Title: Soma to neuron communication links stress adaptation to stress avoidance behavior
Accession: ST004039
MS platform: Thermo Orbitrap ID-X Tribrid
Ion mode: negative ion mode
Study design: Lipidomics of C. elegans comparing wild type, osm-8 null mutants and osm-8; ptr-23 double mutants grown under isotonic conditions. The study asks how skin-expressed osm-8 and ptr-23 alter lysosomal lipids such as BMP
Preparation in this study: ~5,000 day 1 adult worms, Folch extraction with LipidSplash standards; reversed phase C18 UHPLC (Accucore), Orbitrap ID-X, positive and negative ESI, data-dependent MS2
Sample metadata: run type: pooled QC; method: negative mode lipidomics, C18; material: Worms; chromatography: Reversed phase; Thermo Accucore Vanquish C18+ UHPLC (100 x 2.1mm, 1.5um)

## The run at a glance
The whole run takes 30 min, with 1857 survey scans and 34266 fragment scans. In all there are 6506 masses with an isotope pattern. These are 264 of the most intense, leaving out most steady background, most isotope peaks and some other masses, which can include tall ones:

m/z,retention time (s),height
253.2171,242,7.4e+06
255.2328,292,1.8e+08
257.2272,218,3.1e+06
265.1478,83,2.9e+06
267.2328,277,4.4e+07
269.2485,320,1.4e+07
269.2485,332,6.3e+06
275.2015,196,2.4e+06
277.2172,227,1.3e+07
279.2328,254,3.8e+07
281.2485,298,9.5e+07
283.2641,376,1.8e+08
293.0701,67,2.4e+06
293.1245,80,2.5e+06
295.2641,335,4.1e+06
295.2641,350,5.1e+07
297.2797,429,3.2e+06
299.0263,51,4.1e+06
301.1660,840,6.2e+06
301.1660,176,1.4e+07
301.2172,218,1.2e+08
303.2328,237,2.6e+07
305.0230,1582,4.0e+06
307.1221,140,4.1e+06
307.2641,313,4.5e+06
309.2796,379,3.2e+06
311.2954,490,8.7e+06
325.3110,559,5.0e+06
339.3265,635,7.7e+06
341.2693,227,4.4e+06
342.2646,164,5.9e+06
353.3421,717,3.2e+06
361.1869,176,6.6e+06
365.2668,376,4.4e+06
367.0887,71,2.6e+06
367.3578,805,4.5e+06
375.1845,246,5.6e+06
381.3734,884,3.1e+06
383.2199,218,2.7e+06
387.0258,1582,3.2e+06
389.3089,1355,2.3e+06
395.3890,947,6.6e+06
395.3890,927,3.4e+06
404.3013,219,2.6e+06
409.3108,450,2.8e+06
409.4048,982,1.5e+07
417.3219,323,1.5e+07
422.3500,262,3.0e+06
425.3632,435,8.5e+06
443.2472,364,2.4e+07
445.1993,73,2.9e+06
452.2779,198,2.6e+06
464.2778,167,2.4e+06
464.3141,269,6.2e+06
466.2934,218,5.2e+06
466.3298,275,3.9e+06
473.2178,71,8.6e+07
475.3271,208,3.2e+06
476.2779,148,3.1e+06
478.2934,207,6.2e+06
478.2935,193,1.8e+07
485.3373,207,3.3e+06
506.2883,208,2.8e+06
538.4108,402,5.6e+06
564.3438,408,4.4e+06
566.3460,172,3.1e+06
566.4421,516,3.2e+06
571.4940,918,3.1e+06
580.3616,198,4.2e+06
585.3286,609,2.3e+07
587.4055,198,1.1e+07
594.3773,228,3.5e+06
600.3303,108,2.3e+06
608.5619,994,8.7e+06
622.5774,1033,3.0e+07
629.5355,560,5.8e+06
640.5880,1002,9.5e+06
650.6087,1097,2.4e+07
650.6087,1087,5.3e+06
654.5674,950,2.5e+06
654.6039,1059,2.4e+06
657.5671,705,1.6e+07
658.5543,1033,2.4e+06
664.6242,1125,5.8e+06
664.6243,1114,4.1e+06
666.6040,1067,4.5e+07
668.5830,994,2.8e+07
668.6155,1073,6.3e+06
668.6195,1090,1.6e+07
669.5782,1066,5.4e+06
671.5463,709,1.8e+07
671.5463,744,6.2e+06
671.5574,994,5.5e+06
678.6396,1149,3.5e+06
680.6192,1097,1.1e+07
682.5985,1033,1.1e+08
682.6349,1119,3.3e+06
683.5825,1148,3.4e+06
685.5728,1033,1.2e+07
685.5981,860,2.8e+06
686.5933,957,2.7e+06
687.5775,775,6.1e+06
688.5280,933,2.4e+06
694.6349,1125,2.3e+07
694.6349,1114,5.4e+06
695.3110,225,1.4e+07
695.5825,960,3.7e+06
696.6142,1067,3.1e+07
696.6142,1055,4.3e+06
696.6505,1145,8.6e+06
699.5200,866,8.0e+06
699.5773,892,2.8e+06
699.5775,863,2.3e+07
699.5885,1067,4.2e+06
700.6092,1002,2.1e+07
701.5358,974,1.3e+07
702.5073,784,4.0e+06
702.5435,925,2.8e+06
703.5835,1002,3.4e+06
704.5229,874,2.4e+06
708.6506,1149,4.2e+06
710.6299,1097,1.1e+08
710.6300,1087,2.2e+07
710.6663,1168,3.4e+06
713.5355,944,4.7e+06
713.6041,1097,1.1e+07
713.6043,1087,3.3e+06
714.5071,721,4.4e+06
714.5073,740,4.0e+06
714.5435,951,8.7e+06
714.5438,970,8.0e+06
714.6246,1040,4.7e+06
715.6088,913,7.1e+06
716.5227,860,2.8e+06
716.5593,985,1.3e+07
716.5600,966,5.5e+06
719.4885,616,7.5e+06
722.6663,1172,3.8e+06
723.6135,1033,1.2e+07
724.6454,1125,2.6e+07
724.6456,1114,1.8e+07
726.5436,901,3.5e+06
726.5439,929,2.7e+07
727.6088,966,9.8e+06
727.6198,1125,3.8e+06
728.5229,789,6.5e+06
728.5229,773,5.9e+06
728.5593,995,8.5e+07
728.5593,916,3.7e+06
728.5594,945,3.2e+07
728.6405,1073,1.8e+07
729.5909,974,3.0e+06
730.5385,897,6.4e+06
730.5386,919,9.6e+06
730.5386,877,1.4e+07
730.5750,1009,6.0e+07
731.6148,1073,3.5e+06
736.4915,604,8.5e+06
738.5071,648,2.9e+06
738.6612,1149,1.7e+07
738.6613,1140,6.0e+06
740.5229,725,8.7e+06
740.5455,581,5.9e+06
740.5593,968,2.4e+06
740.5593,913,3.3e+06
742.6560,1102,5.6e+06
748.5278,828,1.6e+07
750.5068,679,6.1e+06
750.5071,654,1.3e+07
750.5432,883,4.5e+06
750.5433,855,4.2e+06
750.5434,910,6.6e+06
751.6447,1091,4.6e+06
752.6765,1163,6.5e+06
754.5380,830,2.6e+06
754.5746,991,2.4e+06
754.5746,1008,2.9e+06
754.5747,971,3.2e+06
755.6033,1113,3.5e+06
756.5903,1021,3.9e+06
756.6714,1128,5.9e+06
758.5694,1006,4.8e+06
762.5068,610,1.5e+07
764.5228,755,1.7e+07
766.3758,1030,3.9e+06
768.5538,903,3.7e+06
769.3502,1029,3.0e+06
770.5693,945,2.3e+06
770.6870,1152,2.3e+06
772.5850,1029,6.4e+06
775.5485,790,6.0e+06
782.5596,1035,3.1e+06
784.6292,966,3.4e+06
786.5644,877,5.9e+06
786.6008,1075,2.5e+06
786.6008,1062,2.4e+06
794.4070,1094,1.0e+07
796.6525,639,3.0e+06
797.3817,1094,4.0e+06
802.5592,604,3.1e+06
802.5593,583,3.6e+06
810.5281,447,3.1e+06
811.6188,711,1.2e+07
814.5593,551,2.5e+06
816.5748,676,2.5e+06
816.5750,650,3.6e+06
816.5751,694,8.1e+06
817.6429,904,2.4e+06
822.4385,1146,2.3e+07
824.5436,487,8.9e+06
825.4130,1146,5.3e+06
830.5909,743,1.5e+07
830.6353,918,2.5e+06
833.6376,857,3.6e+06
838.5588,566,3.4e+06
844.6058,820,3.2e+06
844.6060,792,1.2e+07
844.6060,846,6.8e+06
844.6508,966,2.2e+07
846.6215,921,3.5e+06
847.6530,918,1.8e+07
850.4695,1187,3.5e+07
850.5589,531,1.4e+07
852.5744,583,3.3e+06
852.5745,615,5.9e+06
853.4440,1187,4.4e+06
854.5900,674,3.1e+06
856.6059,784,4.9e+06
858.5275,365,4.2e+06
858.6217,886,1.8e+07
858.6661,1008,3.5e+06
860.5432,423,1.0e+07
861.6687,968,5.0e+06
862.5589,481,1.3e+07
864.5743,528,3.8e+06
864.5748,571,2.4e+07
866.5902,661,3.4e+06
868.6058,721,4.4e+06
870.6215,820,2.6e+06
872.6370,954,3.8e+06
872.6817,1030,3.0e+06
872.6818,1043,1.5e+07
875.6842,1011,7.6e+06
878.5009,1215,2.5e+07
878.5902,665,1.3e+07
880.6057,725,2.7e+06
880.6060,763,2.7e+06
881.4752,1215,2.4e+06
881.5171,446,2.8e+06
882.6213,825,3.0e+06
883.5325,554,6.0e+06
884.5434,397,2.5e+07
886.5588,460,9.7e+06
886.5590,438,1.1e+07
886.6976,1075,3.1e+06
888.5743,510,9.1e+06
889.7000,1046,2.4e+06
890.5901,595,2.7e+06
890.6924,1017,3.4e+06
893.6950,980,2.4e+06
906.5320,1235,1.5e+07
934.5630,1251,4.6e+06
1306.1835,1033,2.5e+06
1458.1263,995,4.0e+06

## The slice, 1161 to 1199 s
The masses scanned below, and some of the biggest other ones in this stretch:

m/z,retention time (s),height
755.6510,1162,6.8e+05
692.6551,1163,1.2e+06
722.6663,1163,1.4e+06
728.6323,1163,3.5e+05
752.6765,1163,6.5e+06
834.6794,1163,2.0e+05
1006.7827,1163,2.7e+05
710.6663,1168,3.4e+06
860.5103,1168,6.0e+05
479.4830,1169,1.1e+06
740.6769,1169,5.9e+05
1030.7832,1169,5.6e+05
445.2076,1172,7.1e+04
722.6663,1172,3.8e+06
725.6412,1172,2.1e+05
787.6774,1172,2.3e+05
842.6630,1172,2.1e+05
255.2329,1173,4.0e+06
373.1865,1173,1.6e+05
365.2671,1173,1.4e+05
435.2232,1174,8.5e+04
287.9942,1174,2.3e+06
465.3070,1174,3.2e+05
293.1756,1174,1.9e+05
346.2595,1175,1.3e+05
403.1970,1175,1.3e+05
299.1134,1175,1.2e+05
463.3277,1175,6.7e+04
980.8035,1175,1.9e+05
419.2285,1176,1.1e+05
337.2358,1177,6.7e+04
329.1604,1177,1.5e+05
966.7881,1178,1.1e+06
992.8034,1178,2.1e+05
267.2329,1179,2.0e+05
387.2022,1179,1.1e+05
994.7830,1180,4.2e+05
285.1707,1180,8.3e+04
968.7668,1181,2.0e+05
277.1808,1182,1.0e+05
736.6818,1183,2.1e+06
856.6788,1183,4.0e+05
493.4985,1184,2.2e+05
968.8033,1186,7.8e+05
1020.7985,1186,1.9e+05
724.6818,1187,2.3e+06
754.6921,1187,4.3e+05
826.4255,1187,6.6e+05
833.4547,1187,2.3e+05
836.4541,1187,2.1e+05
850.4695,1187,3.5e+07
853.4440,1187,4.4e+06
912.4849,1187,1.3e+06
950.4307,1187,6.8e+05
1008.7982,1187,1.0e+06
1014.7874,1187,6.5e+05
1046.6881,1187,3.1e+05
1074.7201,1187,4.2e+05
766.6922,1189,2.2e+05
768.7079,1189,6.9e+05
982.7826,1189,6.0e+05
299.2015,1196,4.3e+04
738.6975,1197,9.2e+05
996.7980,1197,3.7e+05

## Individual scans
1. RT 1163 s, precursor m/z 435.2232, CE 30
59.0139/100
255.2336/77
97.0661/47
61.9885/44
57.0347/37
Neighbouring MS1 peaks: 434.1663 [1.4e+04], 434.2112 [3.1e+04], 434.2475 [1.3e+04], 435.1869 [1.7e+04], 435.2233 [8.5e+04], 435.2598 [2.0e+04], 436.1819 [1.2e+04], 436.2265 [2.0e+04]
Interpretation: Best ion formula, uncertain: C20H35O10-. Confidence 0.62.
Annotated peaks:
  57.0347 C3H5O-
  59.0139 C2H3O2-
  97.0661 C6H9O-
  255.2336 C16H31O2-

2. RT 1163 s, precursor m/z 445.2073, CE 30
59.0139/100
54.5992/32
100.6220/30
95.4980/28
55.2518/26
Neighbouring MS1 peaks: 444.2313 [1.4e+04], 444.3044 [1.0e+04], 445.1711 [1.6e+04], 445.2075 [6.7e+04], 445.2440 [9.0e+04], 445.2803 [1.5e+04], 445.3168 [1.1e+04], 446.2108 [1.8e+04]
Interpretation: Best ion formula, uncertain: C21H33O10-. A better scan would help confirm this. Some main peaks are unassigned, so the spectrum may be mixed. The spectrum may be mixed.

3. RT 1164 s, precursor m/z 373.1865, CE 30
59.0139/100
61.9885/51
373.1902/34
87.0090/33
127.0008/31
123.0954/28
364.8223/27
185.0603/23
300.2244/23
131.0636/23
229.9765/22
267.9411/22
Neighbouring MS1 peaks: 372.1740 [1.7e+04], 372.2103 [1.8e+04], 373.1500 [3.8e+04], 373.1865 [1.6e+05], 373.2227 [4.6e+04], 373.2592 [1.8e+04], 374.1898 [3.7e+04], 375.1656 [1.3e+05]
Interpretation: Best ion formula, uncertain: C18H29O8-. A better scan would help confirm this. Some main peaks are unassigned, so the spectrum may be mixed.

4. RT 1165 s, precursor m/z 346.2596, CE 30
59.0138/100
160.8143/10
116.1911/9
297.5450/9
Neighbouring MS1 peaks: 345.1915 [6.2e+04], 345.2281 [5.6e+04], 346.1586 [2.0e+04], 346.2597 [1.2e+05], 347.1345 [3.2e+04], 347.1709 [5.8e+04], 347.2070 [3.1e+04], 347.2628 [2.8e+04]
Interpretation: The ion is C18H36NO5-. A better scan would help confirm this. Confidence 0.95.
Annotated peaks:
  59.0138 C2H3O2-

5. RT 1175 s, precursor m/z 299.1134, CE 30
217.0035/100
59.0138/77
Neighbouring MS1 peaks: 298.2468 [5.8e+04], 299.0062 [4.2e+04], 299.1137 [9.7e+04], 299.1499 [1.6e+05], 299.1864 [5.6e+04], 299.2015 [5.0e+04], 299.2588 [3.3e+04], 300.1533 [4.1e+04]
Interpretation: Best ion formula, uncertain: C14H19O7-. A better scan would help confirm this. The spectrum may be mixed.

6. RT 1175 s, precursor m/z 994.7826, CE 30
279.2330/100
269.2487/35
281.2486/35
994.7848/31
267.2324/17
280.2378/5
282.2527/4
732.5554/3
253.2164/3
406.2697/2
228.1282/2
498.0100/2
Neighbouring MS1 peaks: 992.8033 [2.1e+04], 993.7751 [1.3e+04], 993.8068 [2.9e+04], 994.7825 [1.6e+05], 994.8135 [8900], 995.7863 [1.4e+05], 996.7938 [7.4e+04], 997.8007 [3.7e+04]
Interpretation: Likely formula C58H110NO9P ([M-H]-, ion C58H109NO9P-). Confidence 0.96. Likely class: Glycerophospholipids.
Annotated peaks:
  267.2324 C17H31O2-
  269.2487 C17H33O2-
  279.2330 C18H31O2-
  281.2486 C18H33O2-
  994.7848 precursor
Chance of each structure for C58H110NO9P [M-H]-:
  CCCCCC=CCC=CCCCCCCCC(=O)OC(COC(=O)CCCCCCCCCCCCCCCC)COP(=O)(O)OCCNC(=O)CCCCCCCCCCCCCCCCC (0.25)
  CCCCCC=CCC=CCCCCCCCC(=O)OCC(COP(=O)(O)OCCNC(=O)CCCCCCCCCCCCCCCCC)OC(=O)CCCCCCCCCCCCCCCC (0.11)
  other (0.64)

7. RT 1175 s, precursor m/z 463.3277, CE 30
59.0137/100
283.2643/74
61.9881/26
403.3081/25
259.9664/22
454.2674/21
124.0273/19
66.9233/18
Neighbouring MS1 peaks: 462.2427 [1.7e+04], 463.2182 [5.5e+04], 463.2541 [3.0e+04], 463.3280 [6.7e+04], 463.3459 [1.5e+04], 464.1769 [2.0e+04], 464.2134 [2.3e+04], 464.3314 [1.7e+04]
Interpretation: Best ion formula, uncertain: C24H47O8-. Another ion of the same compound would help confirm this. Confidence 0.87. The spectrum may be mixed.
Annotated peaks:
  59.0137 C2H3O2-
  283.2643 C18H35O2-

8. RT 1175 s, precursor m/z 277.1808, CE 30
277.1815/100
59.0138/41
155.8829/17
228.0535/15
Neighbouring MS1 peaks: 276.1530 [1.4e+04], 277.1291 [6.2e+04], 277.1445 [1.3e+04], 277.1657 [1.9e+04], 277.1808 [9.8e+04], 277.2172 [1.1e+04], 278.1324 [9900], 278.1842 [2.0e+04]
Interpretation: Best ion formula, uncertain: C17H25O3-. Confidence 0.89. The spectrum may be mixed.
Annotated peaks:
  59.0138 C2H3O2-
  277.1815 precursor

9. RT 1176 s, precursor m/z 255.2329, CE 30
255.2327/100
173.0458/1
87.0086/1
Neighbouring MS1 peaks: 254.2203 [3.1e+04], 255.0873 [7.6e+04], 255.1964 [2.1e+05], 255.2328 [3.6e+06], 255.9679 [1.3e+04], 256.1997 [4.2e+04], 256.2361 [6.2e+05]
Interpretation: The ion is C16H31O2-. May be an in-source fragment.

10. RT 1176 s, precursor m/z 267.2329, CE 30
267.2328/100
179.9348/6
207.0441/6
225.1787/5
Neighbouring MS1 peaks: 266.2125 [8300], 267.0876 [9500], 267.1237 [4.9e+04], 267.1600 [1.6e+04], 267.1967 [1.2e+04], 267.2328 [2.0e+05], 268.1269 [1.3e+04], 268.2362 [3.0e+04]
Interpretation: Best ion formula, uncertain: C17H31O2-. May be an in-source fragment.

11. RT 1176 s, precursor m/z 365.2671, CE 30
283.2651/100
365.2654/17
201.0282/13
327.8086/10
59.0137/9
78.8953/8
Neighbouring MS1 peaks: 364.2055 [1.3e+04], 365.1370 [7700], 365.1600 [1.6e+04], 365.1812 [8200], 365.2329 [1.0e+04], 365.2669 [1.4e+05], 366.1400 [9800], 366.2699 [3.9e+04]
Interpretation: Best ion formula, uncertain: C20H38NaO4-. Another ion of the same compound would help confirm this. Confidence 0.83.
Annotated peaks:
  59.0137 C2H3O2-
  283.2651 C18H35O2- (loss of C2H3NaO2)
  365.2654 precursor

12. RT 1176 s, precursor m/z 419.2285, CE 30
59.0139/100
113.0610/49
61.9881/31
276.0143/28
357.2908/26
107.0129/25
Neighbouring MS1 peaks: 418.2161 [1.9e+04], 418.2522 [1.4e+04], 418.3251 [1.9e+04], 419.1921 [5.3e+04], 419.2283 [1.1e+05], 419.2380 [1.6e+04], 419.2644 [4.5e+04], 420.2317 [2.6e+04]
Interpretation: The ion is C20H35O9-. A better scan would help confirm this. Confidence 0.92. The spectrum may be mixed.
Annotated peaks:
  59.0139 C2H3O2-
  113.0610 C6H9O2-

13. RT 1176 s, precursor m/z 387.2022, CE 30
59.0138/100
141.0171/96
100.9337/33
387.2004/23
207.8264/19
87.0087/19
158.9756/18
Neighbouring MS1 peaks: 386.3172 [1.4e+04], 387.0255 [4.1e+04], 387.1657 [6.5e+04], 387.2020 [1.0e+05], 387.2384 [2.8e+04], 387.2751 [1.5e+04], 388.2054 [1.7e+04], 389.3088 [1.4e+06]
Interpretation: Best ion formula, uncertain: C19H31O8-. A better scan would help confirm this. Some main peaks are unassigned, so the spectrum may be mixed. The spectrum may be mixed.

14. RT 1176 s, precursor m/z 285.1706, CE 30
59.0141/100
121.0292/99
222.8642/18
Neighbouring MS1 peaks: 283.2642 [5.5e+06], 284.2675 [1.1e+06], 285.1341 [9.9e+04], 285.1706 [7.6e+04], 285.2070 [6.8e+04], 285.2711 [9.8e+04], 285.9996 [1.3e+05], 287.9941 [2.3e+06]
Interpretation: Best ion formula, uncertain: C15H25O5-. Confidence 0.85. The spectrum may be mixed.
Annotated peaks:
  59.0141 C2H3O2-
  121.0292 C7H5O2-

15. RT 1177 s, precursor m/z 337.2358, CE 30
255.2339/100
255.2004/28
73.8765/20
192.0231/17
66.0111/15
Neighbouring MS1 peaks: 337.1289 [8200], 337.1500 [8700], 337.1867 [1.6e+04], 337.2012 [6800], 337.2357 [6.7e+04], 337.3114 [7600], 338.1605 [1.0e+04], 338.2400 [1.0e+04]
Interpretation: Best ion formula, uncertain: C18H34NaO4-. Another ion of the same compound would help confirm this. Confidence 0.83.
Annotated peaks:
  66.0111 C4H2O-•
  255.2339 C16H31O2- (loss of C2H3NaO2)

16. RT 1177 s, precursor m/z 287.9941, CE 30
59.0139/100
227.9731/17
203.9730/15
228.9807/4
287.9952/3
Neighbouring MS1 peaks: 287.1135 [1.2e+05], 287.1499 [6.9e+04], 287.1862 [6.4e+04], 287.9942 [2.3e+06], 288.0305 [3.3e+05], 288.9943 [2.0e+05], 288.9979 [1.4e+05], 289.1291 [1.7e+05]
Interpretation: Neutral losses: C2H4O2 to 227.9731. Tentative formulas, best first: C8H8N3O5P2-, score 0.63. The first would be C8H9N3O5P2 as [M-H]-. Assuming C8H8N3O5P2-: fragments: 227.9731 C6H4N3O3P2-, 203.9730 C4H4N3O3P2-, 59.0139 C2H3O2-. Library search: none.

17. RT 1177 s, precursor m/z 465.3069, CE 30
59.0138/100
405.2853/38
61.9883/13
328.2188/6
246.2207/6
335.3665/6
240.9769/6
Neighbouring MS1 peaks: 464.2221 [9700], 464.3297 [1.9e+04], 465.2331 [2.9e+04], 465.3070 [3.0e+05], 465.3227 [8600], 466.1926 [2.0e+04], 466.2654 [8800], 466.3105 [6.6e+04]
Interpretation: Neutral losses: C2H4O2 to 405.2853. Tentative formulas, best first: C23H45O9-, score 0.48. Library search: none.

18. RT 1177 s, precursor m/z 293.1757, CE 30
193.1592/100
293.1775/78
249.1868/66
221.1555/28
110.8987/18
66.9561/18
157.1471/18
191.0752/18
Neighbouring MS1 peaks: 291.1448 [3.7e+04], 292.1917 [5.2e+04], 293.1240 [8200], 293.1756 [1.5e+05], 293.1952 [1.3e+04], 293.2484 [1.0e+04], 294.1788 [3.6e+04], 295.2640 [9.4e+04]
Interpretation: Likely formula C17H26O4 ([M-H]-, ion C17H25O4-). Confidence 0.77.
Annotated peaks:
  193.1592 C13H21O-
  221.1555 C14H21O2- (loss of C3H4O2)
  249.1868 C16H25O2- (loss of CO2)
  293.1775 precursor

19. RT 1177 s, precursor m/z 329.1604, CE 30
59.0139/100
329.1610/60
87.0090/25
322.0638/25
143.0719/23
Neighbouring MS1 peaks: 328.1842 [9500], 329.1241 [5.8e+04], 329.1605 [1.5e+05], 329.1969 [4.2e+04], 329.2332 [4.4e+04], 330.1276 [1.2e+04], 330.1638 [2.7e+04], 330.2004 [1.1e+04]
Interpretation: The ion is C16H25O7-. A better scan would help confirm this. Confidence 0.92.
Annotated peaks:
  59.0139 C2H3O2-
  87.0090 C3H3O3-
  143.0719 C7H11O3-
  329.1610 precursor

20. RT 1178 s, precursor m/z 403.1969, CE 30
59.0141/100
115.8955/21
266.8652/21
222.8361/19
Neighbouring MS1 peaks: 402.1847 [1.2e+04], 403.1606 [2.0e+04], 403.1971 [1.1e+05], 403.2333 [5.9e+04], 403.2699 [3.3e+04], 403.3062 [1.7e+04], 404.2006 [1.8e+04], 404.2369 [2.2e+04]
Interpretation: Best ion formula, uncertain: C19H31O9-. Confidence 0.82. The spectrum may be mixed.
Annotated peaks:
  59.0141 C2H3O2-

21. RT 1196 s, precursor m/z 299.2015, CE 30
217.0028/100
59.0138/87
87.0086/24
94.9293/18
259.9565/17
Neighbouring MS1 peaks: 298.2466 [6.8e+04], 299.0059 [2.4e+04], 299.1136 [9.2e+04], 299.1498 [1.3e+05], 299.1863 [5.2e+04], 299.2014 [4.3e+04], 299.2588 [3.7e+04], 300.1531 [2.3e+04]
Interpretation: No confident formula. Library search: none. The spectrum may be mixed.

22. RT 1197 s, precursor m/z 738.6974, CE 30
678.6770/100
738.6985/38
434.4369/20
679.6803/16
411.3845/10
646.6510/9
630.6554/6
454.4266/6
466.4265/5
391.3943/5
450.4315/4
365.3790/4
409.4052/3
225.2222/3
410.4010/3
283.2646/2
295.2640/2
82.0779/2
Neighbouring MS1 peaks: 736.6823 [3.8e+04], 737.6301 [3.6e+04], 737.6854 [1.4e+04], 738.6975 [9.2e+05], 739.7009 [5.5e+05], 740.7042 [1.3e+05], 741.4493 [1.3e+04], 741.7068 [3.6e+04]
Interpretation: The ion is C46H92NO5-. Confidence 1.00.
Annotated peaks:
  391.3943 C27H51O-
  411.3845 C26H51O3-
  434.4369 C29H56NO-
  454.4266 C28H56NO3-
  466.4265 C29H56NO3-
  630.6554 C43H84NO-
  646.6510 C43H84NO2- (loss of C3H8O3)
  678.6770 C44H88NO3- (loss of C2H4O2)
  738.6985 precursor

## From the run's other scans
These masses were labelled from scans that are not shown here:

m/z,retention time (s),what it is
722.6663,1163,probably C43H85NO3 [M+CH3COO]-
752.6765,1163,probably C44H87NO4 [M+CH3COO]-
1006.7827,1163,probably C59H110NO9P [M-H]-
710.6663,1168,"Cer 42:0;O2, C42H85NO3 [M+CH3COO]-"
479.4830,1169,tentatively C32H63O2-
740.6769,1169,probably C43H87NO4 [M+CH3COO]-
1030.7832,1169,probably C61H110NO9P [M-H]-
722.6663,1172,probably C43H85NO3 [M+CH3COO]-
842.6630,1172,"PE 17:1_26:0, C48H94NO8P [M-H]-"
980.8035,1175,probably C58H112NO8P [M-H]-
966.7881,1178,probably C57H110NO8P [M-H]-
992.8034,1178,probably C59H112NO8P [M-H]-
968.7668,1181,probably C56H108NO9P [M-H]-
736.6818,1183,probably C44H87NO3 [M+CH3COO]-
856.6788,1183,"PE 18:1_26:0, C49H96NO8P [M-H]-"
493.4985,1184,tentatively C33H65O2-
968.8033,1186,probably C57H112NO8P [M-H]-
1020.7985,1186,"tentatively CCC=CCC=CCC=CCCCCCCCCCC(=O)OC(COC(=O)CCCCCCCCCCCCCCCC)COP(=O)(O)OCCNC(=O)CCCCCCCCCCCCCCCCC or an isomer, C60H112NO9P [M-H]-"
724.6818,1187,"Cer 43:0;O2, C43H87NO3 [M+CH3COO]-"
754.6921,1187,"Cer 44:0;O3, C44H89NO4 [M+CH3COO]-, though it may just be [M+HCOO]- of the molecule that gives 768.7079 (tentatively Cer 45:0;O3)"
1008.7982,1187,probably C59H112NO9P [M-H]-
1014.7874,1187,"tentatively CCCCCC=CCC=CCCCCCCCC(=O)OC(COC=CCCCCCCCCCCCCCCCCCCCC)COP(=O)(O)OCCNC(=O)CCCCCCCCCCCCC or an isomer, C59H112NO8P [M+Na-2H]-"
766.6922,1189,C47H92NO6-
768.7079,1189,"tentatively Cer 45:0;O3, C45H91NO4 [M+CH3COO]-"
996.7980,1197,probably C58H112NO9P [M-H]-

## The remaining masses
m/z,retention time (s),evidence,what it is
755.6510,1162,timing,probably [M+NO3]- of the molecule that gives 752.6765 (C44H87NO4)
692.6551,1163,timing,probably [M-H]- of the molecule that gives 752.6765 (C44H87NO4)
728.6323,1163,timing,probably [M+Cl]- of the molecule that gives 752.6765 (C44H87NO4)
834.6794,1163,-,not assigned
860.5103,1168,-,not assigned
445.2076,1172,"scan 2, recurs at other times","tentatively C21H33O10- (the spectrum may be mixed) (perhaps background, or a peak's tail)"
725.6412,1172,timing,probably [M+NO3]- of the molecule that gives 722.6663 (C43H85NO3)
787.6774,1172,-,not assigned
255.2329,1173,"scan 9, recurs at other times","probably C16H31O2- (perhaps background, or a peak's tail)"
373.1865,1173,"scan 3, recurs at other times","tentatively C18H29O8- (the spectrum may be mixed) (perhaps background, or a peak's tail)"
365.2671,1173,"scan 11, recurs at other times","tentatively C20H38NaO4- (perhaps background, or a peak's tail)"
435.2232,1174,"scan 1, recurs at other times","tentatively C20H35O10- (perhaps background, or a peak's tail)"
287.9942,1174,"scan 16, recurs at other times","not assigned (perhaps background, or a peak's tail)"
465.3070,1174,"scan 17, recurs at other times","not assigned (perhaps background, or a peak's tail)"
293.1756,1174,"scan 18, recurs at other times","probably C17H26O4 [M-H]- (perhaps background, or a peak's tail)"
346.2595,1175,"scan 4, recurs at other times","probably C18H36NO5- (perhaps background, or a peak's tail)"
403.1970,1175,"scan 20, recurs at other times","tentatively C19H31O9- (the spectrum may be mixed) (perhaps background, or a peak's tail)"
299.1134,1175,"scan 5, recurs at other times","tentatively C14H19O7- (the spectrum may be mixed) (perhaps background, or a peak's tail)"
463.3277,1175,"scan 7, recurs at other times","tentatively C24H47O8- (the spectrum may be mixed) (perhaps background, or a peak's tail)"
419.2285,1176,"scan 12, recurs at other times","probably C20H35O9- (the spectrum may be mixed) (perhaps background, or a peak's tail)"
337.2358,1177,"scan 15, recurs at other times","tentatively C18H34NaO4- (perhaps background, or a peak's tail)"
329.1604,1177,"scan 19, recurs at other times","probably C16H25O7- (perhaps background, or a peak's tail)"
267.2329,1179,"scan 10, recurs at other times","tentatively C17H31O2- (perhaps background, or a peak's tail)"
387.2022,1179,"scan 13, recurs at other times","tentatively C19H31O8- (the spectrum may be mixed) (perhaps background, or a peak's tail)"
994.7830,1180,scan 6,probably C58H110NO9P [M-H]-
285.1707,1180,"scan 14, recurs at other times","tentatively C15H25O5- (the spectrum may be mixed) (perhaps background, or a peak's tail)"
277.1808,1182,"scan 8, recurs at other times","tentatively C17H25O3- (the spectrum may be mixed) (perhaps background, or a peak's tail)"
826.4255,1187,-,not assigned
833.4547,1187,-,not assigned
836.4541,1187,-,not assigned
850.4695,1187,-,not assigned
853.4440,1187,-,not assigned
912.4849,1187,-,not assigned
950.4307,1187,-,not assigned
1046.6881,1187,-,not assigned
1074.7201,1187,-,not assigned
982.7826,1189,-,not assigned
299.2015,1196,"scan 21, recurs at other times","not assigned (perhaps background, or a peak's tail)"
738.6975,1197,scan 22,C46H92NO5-

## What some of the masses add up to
- At 1163 s, 4 masses probably come from one molecule, C44H87NO4: 752.6765 [M+CH3COO]-, 692.6551 [M-H]-, 728.6323 [M+Cl]- and 755.6510 [M+NO3]-.
- At 1172 s, 2 masses probably come from one molecule, C43H85NO3: 722.6663 [M+CH3COO]- and 725.6412 [M+NO3]-.